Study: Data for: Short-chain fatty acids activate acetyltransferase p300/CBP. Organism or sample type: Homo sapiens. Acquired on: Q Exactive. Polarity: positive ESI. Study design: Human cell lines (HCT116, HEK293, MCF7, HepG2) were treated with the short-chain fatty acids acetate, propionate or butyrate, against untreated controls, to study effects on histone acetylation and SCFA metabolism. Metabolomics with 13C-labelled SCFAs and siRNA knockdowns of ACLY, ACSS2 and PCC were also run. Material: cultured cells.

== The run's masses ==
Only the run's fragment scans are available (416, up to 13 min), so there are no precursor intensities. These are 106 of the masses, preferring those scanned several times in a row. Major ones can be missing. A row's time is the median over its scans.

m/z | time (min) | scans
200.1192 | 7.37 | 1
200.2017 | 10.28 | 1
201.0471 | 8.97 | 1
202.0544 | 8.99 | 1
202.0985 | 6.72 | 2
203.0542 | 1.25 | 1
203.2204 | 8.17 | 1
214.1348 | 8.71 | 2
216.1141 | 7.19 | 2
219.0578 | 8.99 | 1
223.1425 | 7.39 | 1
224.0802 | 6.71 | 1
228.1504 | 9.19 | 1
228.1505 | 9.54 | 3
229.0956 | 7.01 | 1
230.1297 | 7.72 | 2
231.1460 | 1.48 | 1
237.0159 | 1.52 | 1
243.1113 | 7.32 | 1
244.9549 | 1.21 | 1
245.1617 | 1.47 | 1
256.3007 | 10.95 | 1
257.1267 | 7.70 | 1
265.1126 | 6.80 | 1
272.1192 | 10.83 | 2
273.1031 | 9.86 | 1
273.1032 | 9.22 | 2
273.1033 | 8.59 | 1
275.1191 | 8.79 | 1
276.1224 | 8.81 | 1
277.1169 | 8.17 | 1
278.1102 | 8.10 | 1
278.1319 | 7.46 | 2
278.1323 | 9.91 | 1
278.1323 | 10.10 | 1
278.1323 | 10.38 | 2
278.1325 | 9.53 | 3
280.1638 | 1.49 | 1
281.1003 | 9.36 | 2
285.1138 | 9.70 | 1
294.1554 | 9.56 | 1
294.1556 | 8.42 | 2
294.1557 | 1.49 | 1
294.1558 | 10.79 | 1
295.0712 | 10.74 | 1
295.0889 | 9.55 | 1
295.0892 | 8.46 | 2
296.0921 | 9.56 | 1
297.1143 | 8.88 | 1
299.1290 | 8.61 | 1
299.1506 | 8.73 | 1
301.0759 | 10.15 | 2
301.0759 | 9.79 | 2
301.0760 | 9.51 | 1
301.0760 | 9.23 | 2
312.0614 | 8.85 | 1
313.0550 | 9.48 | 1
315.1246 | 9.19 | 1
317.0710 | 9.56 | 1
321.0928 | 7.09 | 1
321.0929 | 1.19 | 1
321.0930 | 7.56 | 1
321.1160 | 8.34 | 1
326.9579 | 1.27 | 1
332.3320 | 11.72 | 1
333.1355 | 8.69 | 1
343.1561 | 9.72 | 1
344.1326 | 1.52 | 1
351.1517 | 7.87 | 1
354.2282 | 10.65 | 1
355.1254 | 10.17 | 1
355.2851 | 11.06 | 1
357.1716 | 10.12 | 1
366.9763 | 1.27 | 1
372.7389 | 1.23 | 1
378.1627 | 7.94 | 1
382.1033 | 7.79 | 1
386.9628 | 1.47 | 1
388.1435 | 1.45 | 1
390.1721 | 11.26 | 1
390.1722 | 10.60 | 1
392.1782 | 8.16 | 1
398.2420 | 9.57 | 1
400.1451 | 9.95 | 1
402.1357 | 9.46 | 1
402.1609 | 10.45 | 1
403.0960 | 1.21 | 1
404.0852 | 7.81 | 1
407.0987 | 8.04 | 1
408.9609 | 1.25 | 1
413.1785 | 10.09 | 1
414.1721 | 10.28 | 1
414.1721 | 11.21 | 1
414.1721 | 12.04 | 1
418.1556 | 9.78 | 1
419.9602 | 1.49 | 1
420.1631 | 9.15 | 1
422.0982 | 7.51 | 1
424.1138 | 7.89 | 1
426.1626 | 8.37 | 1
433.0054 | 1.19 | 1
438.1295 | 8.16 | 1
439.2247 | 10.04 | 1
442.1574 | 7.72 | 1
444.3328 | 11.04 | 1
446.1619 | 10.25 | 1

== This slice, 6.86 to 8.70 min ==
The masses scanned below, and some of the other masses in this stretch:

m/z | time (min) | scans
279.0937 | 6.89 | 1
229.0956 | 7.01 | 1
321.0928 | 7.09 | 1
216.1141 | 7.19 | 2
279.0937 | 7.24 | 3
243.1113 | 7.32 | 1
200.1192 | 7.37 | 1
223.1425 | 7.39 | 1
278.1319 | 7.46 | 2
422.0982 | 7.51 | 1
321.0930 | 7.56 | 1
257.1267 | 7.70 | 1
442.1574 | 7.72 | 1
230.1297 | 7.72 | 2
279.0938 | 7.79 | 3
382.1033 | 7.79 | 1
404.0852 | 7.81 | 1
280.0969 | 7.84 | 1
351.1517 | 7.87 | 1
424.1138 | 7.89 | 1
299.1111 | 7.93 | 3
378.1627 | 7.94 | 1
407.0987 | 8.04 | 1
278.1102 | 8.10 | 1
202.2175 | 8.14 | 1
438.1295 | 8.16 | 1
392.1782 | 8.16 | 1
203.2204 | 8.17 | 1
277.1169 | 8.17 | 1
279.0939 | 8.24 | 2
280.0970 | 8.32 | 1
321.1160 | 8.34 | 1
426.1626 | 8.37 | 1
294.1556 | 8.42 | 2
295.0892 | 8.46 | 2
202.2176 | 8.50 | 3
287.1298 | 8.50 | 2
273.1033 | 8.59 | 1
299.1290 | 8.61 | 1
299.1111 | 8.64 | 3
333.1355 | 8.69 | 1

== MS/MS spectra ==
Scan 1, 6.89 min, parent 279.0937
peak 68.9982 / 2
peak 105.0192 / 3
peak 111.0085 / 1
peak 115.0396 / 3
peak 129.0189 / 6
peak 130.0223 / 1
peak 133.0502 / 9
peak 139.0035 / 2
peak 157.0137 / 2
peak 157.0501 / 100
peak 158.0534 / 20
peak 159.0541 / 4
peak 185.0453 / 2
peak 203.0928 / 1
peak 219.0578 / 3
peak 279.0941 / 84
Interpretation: Ion formula probably C18H16OP+. Some main peaks are unassigned, so the spectrum may be mixed.

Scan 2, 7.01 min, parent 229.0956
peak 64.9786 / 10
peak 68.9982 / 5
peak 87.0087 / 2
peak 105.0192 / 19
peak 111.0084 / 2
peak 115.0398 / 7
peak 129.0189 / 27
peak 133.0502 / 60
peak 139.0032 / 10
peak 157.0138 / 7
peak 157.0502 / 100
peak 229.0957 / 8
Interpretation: Fragments with one fitting formula: 157.0138 C6H5O5+. Formula: undetermined. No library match.

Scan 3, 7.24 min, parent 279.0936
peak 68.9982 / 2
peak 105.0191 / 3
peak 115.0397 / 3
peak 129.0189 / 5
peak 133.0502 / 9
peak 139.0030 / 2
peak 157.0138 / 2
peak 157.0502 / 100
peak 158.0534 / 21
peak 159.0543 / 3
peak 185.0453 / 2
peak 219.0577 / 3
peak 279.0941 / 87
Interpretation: Ion formula probably C18H16OP+. Some main peaks are unassigned, so the spectrum may be mixed.

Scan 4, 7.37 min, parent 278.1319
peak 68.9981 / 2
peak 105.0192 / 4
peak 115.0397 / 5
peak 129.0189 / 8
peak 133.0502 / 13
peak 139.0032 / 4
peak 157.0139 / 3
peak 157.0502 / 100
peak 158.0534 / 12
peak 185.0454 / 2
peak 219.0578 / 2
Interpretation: [M+H]+ of C12H20O7; best candidate, uncertain: Triethyl citrate, CCOC(=O)CC(O)(CC(=O)OCC)C(=O)OCC. What was isolated is the M+1 isotope of that ion. Confidence 0.53.

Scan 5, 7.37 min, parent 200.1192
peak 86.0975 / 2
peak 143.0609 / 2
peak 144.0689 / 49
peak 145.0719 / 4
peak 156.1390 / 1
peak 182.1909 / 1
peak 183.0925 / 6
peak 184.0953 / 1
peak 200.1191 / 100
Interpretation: [M+H]+ of C12H13N3; best candidate, uncertain: N-(propan-2-ylideneamino)quinolin-2-amine, CC(C)=NNc1ccc2ccccc2n1. Confidence 0.61. Class: Quinolines and derivatives.
Peak formulas, by exact mass: 200.1191: C12H14N3+ precursor; 183.0925: C12H11N2+; 144.0689: C9H8N2+•
Structure candidates for C12H13N3 [M+H]+, most likely first: N-(propan-2-ylideneamino)quinolin-2-amine, CC(C)=NNc1ccc2ccccc2n1: 0.61; N-(propan-2-ylideneamino)quinolin-8-amine, CC(C)=NNc1cccc2cccnc12: 0.11; not listed: 0.28

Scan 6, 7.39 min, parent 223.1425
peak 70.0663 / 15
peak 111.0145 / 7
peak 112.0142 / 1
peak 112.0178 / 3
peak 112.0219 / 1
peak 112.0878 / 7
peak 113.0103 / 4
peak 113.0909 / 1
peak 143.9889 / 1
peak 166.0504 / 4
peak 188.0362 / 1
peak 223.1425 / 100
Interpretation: Formula: undetermined. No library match.

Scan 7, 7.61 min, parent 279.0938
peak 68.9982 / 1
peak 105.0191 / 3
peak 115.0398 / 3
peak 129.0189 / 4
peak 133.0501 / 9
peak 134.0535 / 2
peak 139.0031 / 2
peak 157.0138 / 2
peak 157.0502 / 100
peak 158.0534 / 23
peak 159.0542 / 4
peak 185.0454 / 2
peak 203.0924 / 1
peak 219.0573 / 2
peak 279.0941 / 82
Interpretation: Ion formula probably C18H16OP+. Some main peaks are unassigned, so the spectrum may be mixed.

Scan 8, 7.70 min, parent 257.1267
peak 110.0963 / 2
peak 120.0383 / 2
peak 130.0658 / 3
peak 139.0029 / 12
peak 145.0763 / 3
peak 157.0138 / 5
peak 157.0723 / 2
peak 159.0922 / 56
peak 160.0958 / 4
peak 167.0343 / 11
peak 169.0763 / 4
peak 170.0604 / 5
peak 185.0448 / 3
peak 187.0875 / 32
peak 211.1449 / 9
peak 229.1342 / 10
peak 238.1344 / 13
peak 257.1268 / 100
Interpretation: Fragments with one fitting formula: 159.0922 C10H11N2+, 130.0658 C9H8N+. Formula: undetermined. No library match.

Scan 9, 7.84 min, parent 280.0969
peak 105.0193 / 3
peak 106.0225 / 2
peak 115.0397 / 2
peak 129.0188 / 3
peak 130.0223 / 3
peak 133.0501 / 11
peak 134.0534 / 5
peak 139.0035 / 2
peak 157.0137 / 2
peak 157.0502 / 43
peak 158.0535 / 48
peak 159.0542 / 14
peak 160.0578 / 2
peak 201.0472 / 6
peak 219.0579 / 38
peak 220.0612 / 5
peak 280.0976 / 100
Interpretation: Ion formula probably C18H16OP+. What was isolated is the M+1 isotope of that ion.

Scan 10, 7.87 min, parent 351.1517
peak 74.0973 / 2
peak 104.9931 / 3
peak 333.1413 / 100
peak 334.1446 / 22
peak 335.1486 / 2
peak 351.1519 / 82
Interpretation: Mass differences fit H2O to 333.1413. Formula candidates: C22H24O2P+, score 0.92. If right, neutral C22H23O2P, [M+H]+. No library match.

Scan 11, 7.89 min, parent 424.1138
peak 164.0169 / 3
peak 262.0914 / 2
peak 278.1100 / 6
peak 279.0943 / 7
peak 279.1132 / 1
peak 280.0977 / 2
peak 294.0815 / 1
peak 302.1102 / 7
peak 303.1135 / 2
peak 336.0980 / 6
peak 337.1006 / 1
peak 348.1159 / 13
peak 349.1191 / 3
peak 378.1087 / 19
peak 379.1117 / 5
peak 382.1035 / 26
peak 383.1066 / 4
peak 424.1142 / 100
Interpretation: Likely formula C23H22NO3PS ([M+H]+, ion C23H23NO3PS+). Confidence 0.80.
Structure candidates for C23H22NO3PS [M+H]+, most likely first: CC(=O)SCC(N=P(c1ccccc1)(c1ccccc1)c1ccccc1)C(=O)O (in silico): 0.22; not listed: 0.78

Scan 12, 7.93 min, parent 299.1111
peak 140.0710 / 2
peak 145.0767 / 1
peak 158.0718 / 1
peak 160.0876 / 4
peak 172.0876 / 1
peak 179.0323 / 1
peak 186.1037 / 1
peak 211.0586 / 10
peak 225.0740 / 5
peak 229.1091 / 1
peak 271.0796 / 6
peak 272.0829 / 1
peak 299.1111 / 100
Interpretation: Likely Triethyl citrate, CCOC(=O)CC(O)(CC(=O)OCC)C(=O)OCC (C12H20O7, [M+Na]+). Confidence 0.89. Class: Carboxylic acids and derivatives.
Peak formulas, by exact mass: 299.1111: C12H20NaO7+ precursor; 271.0796: C10H16NaO7+; 229.1091: C11H17O5+; 225.0740: C9H14NaO5+; 211.0586: C8H12NaO5+; 179.0323: C7H8NaO4+
Structure candidates for C12H20O7 [M+Na]+, most likely first: Triethyl citrate, CCOC(=O)CC(O)(CC(=O)OCC)C(=O)OCC: 0.89; not listed: 0.11

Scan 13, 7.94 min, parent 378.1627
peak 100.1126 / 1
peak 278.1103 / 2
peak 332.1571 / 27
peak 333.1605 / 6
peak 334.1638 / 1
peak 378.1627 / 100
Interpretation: Ion formula probably C22H21FN3O2+. Confidence 0.60.
Peak formulas, by exact mass: 378.1627: C22H21FN3O2+ precursor; 332.1571: C21H19FN3+; 278.1103: C17H13FN3+

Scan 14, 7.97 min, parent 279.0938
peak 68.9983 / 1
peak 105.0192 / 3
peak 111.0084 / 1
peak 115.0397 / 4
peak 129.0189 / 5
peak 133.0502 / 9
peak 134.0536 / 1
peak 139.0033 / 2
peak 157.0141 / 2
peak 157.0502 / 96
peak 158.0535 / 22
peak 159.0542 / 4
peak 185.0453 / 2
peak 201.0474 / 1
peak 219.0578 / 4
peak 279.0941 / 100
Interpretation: Ion formula probably C18H16OP+. Some main peaks are unassigned, so the spectrum may be mixed.

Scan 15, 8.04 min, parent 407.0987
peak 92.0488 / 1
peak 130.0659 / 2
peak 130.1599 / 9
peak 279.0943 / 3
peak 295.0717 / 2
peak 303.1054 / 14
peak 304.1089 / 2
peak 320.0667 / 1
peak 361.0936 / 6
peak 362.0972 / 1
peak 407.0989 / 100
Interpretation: Mass differences fit CH2O2 to 361.0936. Fragments with one fitting formula: 130.1599 C8H20N+, 130.0659 C9H8N+. Formula: undetermined. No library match.

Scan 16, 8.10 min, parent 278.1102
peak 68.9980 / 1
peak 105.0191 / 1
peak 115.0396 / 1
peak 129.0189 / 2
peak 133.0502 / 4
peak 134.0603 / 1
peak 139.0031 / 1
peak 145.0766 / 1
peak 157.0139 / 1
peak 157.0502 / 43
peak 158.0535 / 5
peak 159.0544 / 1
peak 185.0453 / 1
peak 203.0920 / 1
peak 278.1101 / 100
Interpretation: Formula: undetermined. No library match.

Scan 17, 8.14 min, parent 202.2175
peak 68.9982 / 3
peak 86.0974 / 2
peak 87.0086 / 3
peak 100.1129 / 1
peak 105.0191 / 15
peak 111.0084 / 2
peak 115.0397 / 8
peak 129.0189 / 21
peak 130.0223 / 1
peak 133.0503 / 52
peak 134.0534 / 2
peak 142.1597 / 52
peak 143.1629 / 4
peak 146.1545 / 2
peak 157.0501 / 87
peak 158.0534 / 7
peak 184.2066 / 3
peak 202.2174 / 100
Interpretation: Ion formula probably C12H28NO+. This scan alone may not settle the call. Some main peaks are unassigned, so the spectrum may be mixed.

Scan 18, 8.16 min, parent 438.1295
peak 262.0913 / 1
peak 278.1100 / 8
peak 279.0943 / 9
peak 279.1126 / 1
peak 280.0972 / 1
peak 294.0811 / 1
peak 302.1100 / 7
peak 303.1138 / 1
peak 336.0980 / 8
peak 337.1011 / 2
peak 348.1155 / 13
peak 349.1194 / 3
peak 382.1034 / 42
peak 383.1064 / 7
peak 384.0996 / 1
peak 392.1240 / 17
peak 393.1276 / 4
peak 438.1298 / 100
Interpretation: Likely formula C24H24NO3PS ([M+H]+, ion C24H25NO3PS+).

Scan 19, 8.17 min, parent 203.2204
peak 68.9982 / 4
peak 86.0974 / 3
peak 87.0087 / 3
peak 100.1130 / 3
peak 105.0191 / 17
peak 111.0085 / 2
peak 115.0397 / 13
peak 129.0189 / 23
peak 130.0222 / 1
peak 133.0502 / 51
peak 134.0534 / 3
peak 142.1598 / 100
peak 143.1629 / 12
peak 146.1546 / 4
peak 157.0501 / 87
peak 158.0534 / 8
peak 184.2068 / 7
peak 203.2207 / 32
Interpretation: Ion formula probably C12H28NO+. What was isolated is the M+1 isotope of that ion.

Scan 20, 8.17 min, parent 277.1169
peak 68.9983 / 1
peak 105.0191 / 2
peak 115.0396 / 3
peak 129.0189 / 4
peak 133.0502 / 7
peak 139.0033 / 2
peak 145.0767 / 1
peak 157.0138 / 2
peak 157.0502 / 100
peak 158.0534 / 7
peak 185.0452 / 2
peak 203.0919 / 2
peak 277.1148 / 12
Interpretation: Formula candidates: C12H18N2NaO4+, score 0.11. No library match.

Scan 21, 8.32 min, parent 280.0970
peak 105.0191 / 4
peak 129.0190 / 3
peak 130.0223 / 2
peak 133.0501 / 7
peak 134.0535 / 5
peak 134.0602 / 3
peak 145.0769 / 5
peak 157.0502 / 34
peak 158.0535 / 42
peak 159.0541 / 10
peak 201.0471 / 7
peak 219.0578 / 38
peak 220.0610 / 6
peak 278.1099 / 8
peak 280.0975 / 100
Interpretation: Ion formula probably C18H16OP+. What was isolated is the M+1 isotope of that ion.

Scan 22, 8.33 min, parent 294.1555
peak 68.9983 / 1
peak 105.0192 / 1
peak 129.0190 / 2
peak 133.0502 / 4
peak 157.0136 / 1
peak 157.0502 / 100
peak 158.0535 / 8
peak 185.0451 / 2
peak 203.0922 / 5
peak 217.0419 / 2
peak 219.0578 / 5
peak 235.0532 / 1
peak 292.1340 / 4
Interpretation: Likely Triethyl citrate, CCOC(=O)CC(O)(CC(=O)OCC)C(=O)OCC (C12H20O7, [M+NH4]+). Confidence 0.87. Class: Carboxylic acids and derivatives.
Peak formulas, by exact mass: 203.0922: C9H15O5+
Structure candidates for C12H20O7 [M+NH4]+, most likely first: Triethyl citrate, CCOC(=O)CC(O)(CC(=O)OCC)C(=O)OCC: 0.87; not listed: 0.13

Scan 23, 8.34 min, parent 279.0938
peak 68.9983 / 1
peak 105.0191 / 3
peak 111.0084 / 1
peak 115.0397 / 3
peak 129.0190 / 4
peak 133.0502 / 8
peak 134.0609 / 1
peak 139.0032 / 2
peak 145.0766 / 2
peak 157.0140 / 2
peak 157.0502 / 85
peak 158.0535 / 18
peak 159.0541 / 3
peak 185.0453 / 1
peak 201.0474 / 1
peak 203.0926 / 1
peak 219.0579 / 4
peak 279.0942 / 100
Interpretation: Ion formula probably C18H16OP+. Some main peaks are unassigned, so the spectrum may be mixed.

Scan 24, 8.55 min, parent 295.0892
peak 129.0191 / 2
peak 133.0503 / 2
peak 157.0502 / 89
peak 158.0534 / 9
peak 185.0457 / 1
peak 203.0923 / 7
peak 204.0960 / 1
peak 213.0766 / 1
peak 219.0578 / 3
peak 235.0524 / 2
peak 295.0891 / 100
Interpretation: Composition C18H16O2P+; not identified further. This scan alone may not settle the call.

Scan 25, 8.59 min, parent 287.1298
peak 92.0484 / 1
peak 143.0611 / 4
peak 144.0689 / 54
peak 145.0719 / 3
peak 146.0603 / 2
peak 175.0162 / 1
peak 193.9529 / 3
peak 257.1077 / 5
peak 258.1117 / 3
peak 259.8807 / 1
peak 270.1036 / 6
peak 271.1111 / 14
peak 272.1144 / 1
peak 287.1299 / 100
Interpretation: Ion formula probably C18H15N4+. Confidence 0.64.
Peak formulas, by exact mass: 287.1299: C18H15N4+ precursor; 271.1111: C18H13N3+•; 270.1036: C18H12N3+; 144.0689: C9H8N2+•; 143.0611: C9H7N2+

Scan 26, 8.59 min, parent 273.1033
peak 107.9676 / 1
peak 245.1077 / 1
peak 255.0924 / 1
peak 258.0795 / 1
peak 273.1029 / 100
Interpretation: Likely formula C18H12N2O ([M+H]+, ion C18H13N2O+). Confidence 0.89.
Peak formulas, by exact mass: 273.1029: C18H13N2O+ precursor; 258.0795: C17H10N2O+•; 255.0924: C18H11N2+; 245.1077: C17H13N2+
Structure candidates for C18H12N2O [M+H]+, most likely first: 5,7-dihydroindolo[2,3-b]carbazol-6-ol, Oc1c2[nH]c3ccccc3c2cc2c1[nH]c1ccccc12: 0.24; 11,12-dihydroindolo[2,3-a]carbazol-5-ol, Oc1cc2c3ccccc3[nH]c2c2[nH]c3ccccc3c12: 0.22; O=C1C2=C3Nc4ccccc4C3C=CN2c2ccccc21: 0.14; 3-(quinolin-8-ylmethylidene)-1H-indol-2-one, O=C1Nc2ccccc2C1=Cc1cccc2cccnc12: 0.05; not listed: 0.35

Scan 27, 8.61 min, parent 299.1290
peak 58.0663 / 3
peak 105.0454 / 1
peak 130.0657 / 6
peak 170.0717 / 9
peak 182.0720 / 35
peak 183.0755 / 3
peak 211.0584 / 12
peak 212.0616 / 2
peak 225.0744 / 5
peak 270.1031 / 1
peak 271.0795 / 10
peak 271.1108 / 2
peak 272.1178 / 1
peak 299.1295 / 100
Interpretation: Ion formula probably C19H15N4+. Confidence 0.58.
Peak formulas, by exact mass: 299.1295: C19H15N4+ precursor; 270.1031: C18H12N3+; 182.0720: C11H8N3+; 170.0717: C10H8N3+; 130.0657: C9H8N+; 105.0454: C6H5N2+

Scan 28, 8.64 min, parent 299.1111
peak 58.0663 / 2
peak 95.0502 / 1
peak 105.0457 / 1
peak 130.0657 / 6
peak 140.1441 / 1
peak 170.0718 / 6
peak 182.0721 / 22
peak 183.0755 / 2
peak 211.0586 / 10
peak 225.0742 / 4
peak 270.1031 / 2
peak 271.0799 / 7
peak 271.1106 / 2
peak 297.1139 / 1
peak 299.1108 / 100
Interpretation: Likely Triethyl citrate, CCOC(=O)CC(O)(CC(=O)OCC)C(=O)OCC (C12H20O7, [M+Na]+). Confidence 0.79.
Peak formulas, by exact mass: 299.1108: C12H20NaO7+ precursor; 271.0799: C10H16NaO7+; 225.0742: C9H14NaO5+; 211.0586: C8H12NaO5+
Structure candidates for C12H20O7 [M+Na]+, most likely first: Triethyl citrate, CCOC(=O)CC(O)(CC(=O)OCC)C(=O)OCC: 0.79; not listed: 0.21

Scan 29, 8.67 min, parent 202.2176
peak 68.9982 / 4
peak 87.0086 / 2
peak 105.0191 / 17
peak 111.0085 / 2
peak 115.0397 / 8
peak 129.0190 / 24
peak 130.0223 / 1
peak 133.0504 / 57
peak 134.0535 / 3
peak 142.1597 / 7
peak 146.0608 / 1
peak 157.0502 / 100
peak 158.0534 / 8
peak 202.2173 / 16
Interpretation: Ion formula probably C12H28NO+. The call may need more than this one scan. Some main peaks are unassigned, so the spectrum may be mixed.

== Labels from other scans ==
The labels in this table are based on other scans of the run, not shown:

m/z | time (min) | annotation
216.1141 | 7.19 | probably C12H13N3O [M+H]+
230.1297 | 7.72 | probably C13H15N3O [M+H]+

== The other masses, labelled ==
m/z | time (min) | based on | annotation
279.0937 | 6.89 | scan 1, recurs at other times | tentatively C18H16OP+ (the spectrum may be mixed) (perhaps background, or a peak's tail)
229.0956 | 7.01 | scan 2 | no label
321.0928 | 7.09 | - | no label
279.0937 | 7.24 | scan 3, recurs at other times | tentatively C18H16OP+ (the spectrum may be mixed) (perhaps background, or a peak's tail)
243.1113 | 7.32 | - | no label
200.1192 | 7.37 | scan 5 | tentatively N-(propan-2-ylideneamino)quinolin-2-amine, C12H13N3 [M+H]+
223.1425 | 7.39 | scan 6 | no label
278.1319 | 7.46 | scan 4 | perhaps an isotope peak of C12H21O7+
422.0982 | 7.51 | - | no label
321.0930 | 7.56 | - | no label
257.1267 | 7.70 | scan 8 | no label
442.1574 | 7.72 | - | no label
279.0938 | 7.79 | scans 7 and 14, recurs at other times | tentatively C18H16OP+ (the spectrum may be mixed) (perhaps background, or a peak's tail)
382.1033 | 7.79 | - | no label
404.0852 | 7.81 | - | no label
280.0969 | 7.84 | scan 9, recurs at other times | perhaps an isotope peak of C18H16OP+ (perhaps background, or a peak's tail)
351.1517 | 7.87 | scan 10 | no label
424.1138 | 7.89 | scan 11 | probably C23H22NO3PS [M+H]+
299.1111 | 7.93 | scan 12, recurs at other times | likely Triethyl citrate, C12H20O7 [M+Na]+, usually a lab contaminant (perhaps background, or a peak's tail)
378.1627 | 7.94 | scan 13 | tentatively C22H21FN3O2+
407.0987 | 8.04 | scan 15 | no label
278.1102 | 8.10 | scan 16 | no label
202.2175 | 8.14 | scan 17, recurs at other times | tentatively C12H28NO+ (the spectrum may be mixed) (perhaps background, or a peak's tail)
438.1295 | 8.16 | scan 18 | probably C24H24NO3PS [M+H]+
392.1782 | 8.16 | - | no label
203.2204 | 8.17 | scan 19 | perhaps an isotope peak of C12H28NO+
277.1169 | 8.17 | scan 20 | no label
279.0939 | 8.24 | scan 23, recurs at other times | tentatively C18H16OP+ (the spectrum may be mixed) (perhaps background, or a peak's tail)
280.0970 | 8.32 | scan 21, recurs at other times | perhaps an isotope peak of C18H16OP+ (perhaps background, or a peak's tail)
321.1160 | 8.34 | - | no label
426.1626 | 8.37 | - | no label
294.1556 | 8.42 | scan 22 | likely Triethyl citrate, C12H20O7 [M+NH4]+, usually a lab contaminant
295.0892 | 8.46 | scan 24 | probably C18H16O2P+
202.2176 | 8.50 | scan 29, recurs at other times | tentatively C12H28NO+ (the spectrum may be mixed) (perhaps background, or a peak's tail)
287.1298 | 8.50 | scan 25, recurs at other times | tentatively C18H15N4+ (perhaps background, or a peak's tail)
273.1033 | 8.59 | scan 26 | probably C18H12N2O [M+H]+
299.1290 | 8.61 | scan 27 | tentatively C19H15N4+
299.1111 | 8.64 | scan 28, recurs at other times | likely Triethyl citrate, C12H20O7 [M+Na]+, usually a lab contaminant (perhaps background, or a peak's tail)
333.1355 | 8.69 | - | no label